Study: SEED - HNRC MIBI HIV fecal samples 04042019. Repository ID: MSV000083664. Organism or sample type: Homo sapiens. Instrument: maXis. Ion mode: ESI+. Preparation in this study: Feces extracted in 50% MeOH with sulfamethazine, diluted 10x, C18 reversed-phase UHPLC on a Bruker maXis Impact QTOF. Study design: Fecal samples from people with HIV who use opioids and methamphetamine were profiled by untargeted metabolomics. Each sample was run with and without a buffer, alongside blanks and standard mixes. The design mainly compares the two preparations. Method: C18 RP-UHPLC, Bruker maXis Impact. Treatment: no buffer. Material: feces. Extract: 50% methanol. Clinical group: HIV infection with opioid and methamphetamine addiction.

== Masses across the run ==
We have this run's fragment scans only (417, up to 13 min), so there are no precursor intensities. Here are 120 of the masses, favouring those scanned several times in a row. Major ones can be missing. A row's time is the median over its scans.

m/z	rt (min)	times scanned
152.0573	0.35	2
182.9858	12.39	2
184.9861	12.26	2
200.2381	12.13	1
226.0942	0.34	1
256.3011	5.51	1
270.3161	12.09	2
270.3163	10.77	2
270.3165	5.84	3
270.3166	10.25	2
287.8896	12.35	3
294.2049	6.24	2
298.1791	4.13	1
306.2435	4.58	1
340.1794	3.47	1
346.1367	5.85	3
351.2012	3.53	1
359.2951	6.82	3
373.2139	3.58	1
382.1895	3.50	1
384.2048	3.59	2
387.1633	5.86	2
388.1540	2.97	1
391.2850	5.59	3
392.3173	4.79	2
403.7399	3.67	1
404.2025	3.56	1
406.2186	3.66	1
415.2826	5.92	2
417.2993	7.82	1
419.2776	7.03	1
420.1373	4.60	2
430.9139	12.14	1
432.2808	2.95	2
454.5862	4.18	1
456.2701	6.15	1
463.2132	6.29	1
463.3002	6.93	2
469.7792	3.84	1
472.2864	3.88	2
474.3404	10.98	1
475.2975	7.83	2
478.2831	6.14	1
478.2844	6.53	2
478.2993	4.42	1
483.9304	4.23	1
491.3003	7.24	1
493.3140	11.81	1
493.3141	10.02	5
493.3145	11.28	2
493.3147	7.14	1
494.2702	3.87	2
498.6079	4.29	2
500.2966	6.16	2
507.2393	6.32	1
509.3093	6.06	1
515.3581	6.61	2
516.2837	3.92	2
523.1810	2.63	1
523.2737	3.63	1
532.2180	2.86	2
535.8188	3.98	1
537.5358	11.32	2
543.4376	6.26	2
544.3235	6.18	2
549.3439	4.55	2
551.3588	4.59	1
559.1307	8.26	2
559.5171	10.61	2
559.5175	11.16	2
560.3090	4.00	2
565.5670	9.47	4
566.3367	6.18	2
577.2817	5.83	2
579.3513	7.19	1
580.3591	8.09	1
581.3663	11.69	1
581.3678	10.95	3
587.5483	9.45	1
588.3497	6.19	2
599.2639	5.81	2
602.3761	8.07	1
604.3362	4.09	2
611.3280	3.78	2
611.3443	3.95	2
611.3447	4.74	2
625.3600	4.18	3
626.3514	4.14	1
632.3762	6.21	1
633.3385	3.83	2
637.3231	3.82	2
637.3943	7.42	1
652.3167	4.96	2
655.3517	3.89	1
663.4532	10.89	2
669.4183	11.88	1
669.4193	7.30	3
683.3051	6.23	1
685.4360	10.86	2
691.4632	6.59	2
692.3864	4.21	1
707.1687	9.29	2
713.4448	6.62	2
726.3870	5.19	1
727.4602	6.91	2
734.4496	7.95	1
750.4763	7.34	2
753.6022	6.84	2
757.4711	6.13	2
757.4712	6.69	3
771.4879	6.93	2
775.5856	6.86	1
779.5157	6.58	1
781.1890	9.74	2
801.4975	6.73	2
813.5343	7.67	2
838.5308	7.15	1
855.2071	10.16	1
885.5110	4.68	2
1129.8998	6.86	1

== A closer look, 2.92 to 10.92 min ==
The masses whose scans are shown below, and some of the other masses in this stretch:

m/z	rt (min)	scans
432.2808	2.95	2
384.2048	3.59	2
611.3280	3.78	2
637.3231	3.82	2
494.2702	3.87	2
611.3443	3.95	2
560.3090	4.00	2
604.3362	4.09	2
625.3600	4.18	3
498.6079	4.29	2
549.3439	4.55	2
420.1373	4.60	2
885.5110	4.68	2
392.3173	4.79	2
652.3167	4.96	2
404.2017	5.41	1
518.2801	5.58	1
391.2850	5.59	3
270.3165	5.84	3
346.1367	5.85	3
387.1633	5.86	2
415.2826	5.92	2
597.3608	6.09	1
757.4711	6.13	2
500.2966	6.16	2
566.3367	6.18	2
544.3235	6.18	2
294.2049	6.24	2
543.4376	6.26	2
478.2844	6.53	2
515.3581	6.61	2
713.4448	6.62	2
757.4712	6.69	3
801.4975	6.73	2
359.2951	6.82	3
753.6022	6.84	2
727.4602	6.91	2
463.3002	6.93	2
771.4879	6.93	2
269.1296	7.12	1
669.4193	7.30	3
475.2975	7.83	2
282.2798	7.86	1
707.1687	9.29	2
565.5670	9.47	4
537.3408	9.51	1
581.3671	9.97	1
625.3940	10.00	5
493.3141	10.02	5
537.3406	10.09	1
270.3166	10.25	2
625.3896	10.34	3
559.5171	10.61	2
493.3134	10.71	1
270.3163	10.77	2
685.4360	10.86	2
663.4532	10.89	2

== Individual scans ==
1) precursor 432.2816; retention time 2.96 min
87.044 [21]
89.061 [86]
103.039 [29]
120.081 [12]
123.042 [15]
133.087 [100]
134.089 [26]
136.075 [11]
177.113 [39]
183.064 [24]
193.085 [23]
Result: [M+NH4]+ of C18H38O10, probably Nonaethylene glycol, OCCOCCOCCOCCOCCOCCOCCOCCOCCO. Likely class: Organooxygen compounds.
Candidates for C18H38O10 [M+NH4]+, with the chance of each:
  Nonaethylene glycol, OCCOCCOCCOCCOCCOCCOCCOCCOCCO: 80%
  not listed: 20%
Peaks:
  87.044 C4H7O2+
  89.061 C4H9O2+ (*CCOCCO)
  103.039 C4H7O3+
  133.087 C6H13O3+ (*CCOCCOCCO)
  177.113 C8H17O4+ (*CCOCCOCCOCCO)
  193.085 C11H13O3+

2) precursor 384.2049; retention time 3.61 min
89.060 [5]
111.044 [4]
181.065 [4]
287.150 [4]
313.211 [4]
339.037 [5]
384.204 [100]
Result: Best ion formula, uncertain: C23H27N3NaO+. A better scan would help confirm this.

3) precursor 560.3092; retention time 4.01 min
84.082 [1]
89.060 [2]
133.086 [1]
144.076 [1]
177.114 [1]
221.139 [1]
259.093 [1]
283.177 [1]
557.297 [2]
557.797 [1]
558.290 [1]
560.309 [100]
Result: Best ion formula, uncertain: C27H46NO11+. Another ion of the same compound would help confirm this.
Peaks:
  89.060 C4H9O2+
  133.086 C6H13O3+
  177.114 C8H17O4+
  221.139 C10H21O5+
  283.177 C12H27O7+
  560.309 precursor

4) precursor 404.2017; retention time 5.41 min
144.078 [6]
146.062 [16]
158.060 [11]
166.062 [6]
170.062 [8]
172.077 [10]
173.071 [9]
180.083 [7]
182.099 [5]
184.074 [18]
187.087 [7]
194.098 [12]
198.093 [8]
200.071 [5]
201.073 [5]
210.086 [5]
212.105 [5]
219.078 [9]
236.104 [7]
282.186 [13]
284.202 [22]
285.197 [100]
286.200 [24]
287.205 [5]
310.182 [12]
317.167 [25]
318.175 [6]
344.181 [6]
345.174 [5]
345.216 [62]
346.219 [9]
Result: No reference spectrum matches. Formula candidates: C21H30N3O3S+, score 0.25.

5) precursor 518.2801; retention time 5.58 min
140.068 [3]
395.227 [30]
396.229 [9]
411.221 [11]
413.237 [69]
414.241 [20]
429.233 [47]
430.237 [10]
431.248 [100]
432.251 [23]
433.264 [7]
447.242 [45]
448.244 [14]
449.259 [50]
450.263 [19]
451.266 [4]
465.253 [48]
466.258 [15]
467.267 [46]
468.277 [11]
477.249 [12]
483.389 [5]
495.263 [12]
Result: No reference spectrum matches. Formula candidates: C29H41KN3O3+, score 0.45.

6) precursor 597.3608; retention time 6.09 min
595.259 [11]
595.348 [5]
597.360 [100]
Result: Best ion formula, uncertain: C32H49N6O3S+. Another ion of the same compound would help confirm this.

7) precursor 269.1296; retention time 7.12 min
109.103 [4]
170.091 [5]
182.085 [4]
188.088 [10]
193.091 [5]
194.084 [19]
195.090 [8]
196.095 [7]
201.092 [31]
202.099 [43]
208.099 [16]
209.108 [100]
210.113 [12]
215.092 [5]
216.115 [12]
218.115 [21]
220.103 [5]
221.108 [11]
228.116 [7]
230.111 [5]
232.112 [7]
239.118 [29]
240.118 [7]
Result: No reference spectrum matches. Formula candidates: C16H17N2O2+, score 0.85. Top candidate: [M+H]+ of C16H16N2O2. Assuming C16H17N2O2+: fragment formulas: 239.118 C15H15N2O+, 221.108 C15H13N2+, 209.108 C14H13N2+, 201.092 C13H13O2+. Precursor loses CH2O to 239.118, C2H4O2 to 209.108.

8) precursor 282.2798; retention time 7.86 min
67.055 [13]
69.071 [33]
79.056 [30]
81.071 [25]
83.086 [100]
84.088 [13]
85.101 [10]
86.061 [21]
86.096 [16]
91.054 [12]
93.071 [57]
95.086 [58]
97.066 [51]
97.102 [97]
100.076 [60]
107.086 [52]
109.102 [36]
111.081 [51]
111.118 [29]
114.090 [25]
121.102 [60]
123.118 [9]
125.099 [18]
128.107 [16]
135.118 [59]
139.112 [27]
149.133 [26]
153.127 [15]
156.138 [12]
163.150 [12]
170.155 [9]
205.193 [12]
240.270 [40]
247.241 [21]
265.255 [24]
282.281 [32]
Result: Tentatively the lipid FA 18:1 amide (C18H35NO, [M+H]+).
Peaks:
  67.055 C5H7+
  69.071 C5H9+
  79.056 C6H7+
  81.071 C6H9+
  83.086 C6H11+
  85.101 C6H13+
  86.061 C4H8NO+
  86.096 C5H12N+
  91.054 C7H7+
  93.071 C7H9+
  95.086 C7H11+
  97.066 C6H9O+
  97.102 C7H13+
  100.076 C5H10NO+
  107.086 C8H11+
  109.102 C8H13+
  111.081 C7H11O+
  111.118 C8H15+
  121.102 C9H13+
  123.118 C9H15+
  128.107 C7H14NO+
  135.118 C10H15+
  139.112 C9H15O+
  149.133 C11H17+
  153.127 C10H17O+
  156.138 C9H18NO+
  170.155 C10H20NO+
  240.270 C16H34N+
  247.241 C18H31+
  265.255 C18H33O+
  282.281 precursor

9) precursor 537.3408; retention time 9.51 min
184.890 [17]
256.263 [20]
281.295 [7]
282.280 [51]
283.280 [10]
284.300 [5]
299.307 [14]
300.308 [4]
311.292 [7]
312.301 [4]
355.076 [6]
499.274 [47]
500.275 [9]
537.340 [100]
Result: Best ion formula, uncertain: C28H50NaO8+. Another ion of the same compound would help confirm this. Some main peaks are unassigned, so the spectrum may be mixed.

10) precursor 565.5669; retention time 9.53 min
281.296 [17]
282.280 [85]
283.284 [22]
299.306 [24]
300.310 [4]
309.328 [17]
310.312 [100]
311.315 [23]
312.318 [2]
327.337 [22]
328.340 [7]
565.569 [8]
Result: [M+H]+ of C36H72N2O2; probably N-[2-(hexadecanoylamino)ethyl]octadecanamide, CCCCCCCCCCCCCCCCCC(=O)NCCNC(=O)CCCCCCCCCCCCCCC or a near isomer. Likely class: Fatty Acyls.
Peaks:
  281.296 C18H37N2+
  282.280 C18H36NO+
  299.306 C18H39N2O+
  309.328 C20H41N2+
  310.312 C20H40NO+
  327.337 C20H43N2O+
  565.569 precursor

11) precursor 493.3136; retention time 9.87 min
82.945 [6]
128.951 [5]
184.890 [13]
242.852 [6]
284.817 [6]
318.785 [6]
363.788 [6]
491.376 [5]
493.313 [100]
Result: The ion is C26H46NaO7+. Another ion of the same compound would help confirm this.

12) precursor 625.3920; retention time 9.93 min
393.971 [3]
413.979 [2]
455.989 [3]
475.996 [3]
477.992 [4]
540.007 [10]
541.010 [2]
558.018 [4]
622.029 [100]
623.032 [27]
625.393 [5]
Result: The ion is C32H58NaO10+. Another ion of the same compound would help confirm this. Some main peaks are unassigned, so the spectrum may be mixed.

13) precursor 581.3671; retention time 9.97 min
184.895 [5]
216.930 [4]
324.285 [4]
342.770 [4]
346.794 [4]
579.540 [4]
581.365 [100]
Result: The ion is C30H54NaO9+. Another ion of the same compound would help confirm this.

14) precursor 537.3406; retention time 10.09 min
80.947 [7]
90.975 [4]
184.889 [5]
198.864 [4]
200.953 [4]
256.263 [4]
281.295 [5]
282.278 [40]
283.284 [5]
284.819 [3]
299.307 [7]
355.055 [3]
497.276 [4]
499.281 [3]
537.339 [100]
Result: Best ion formula, uncertain: C28H50NaO8+. Another ion of the same compound would help confirm this.

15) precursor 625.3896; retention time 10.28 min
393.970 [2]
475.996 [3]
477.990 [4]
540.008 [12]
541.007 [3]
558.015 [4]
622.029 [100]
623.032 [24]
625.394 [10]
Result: Best ion formula, uncertain: C32H58NaO10+. Another ion of the same compound would help confirm this. Some main peaks are unassigned, so the spectrum may be mixed.

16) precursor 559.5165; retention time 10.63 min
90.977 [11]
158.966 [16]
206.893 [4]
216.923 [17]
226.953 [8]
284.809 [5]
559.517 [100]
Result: Reads as inorganic or metal-containing ion.

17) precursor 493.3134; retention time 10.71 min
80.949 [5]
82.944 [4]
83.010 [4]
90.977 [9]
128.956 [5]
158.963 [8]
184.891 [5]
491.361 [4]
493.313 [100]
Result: Best ion formula, uncertain: C26H46NaO7+. Another ion of the same compound would help confirm this.

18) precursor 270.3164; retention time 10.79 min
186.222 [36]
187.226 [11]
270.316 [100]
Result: The ion is C18H40N+. Likely class: Organonitrogen compounds.
Peaks:
  186.222 C12H28N+
  270.316 precursor

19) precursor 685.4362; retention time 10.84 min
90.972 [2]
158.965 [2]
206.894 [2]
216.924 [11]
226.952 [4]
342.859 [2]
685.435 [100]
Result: The ion is C42H63NaO4P+. Another ion of the same compound would help confirm this.

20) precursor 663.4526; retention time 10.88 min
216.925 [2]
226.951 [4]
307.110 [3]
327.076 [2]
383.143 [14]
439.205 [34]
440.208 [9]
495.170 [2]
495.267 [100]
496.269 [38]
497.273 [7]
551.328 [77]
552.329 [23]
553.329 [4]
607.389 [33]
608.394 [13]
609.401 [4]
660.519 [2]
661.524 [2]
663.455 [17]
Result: [M+H]+ of Tris(2,4-di-tert-butylphenyl)phosphate (C42H63O4P); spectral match. CC(C)(C)c1ccc(OP(=O)(Oc2ccc(C(C)(C)C)cc2C(C)(C)C)Oc2ccc(C(C)(C)C)cc2C(C)(C)C)c(C(C)(C)C)c1. Compound class: Organic acids and derivatives / Organic phosphoric acids and derivatives.
Peaks:
  383.143 C22H24O4P+
  439.205 C26H32O4P+
  495.267 C30H40O4P+
  551.328 C34H48O4P+
  607.389 C38H56O4P+
  663.455 precursor

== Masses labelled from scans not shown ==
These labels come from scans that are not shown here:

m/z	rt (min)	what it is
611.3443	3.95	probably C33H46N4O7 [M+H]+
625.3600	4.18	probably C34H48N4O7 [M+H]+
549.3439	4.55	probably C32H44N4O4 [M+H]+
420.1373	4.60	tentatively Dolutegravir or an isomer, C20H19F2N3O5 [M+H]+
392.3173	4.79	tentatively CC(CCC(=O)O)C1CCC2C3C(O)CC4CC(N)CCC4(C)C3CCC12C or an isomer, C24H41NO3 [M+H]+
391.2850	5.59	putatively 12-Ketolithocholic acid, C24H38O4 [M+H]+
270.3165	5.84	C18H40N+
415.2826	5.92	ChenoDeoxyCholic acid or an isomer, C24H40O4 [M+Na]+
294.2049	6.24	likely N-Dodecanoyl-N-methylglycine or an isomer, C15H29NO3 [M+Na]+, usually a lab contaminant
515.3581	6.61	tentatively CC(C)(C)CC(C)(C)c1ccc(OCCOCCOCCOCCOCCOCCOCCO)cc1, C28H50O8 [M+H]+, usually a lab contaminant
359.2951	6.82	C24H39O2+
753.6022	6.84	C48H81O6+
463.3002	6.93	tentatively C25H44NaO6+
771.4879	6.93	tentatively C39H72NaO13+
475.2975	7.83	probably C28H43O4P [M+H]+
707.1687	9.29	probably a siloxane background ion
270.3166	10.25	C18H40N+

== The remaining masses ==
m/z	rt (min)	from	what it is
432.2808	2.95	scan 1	likely Nonaethylene glycol, C18H38O10 [M+NH4]+, usually a lab contaminant
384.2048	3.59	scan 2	tentatively C23H27N3NaO+
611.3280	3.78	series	probably a PEG-type polymer or detergent, in a series with steps of C2H4O
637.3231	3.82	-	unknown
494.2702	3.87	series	probably a PEG-type polymer or detergent, in a series with steps of C2H4O
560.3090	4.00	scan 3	tentatively C27H46NO11+, in a PEG-type series, so probably a contaminant
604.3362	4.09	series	probably a PEG-type polymer or detergent, in a series with steps of C2H4O
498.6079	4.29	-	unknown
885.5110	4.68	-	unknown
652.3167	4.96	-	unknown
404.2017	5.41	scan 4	unknown
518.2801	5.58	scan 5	unknown
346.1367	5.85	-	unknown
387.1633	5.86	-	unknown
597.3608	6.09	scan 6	tentatively C32H49N6O3S+
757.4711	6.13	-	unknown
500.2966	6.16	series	probably a PEG-type polymer or detergent, in a series with steps of C2H4O
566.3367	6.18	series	probably a PEG-type polymer or detergent, in a series with steps of C2H4O
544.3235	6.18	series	probably a PEG-type polymer or detergent, in a series with steps of C2H4O
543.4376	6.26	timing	probably [2M+H]+ of the molecule that gives 294.2049 (likely N-Dodecanoyl-N-methylglycine or an isomer), usually a lab contaminant
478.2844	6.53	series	probably a PEG-type polymer or detergent, in a series with steps of C2H4O
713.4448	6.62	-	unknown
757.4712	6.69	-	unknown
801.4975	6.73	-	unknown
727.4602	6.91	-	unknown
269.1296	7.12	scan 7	unknown
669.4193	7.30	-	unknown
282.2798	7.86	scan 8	tentatively FA 18:1 amide, C18H35NO [M+H]+, usually a lab contaminant
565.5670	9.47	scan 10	likely N-[2-(hexadecanoylamino)ethyl]octadecanamide or an isomer, C36H72N2O2 [M+H]+, usually a lab contaminant
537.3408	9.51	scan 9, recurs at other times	tentatively C28H50NaO8+ (the spectrum may be mixed) (perhaps background, or a peak's tail)
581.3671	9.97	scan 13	probably C30H54NaO9+
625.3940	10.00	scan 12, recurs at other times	probably C32H58NaO10+ (the spectrum may be mixed) (perhaps background, or a peak's tail)
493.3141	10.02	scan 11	probably C26H46NaO7+
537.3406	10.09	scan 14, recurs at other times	tentatively C28H50NaO8+ (perhaps background, or a peak's tail)
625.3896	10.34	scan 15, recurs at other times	tentatively C32H58NaO10+ (the spectrum may be mixed) (perhaps background, or a peak's tail)
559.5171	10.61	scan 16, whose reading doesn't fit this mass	unknown
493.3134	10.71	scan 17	tentatively C26H46NaO7+
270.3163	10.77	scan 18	C18H40N+
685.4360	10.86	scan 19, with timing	probably [M+Na]+ of the molecule that gives 663.4532 (putatively Tris(2,4-di-tert-butylphenyl)phosphate), usually a lab contaminant
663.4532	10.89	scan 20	putatively Tris(2,4-di-tert-butylphenyl)phosphate, C42H63O4P [M+H]+, usually a lab contaminant

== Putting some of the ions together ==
- At 6.24 min, 2 masses probably come from one molecule, likely N-Dodecanoyl-N-methylglycine or an isomer (C15H29NO3), usually a lab contaminant: 294.2049 [M+Na]+ and 543.4376 [2M+H]+.
- At 10.89 min, 2 masses probably come from one molecule, putatively Tris(2,4-di-tert-butylphenyl)phosphate (C42H63O4P), usually a lab contaminant: 663.4532 [M+H]+ and 685.4360 [M+Na]+.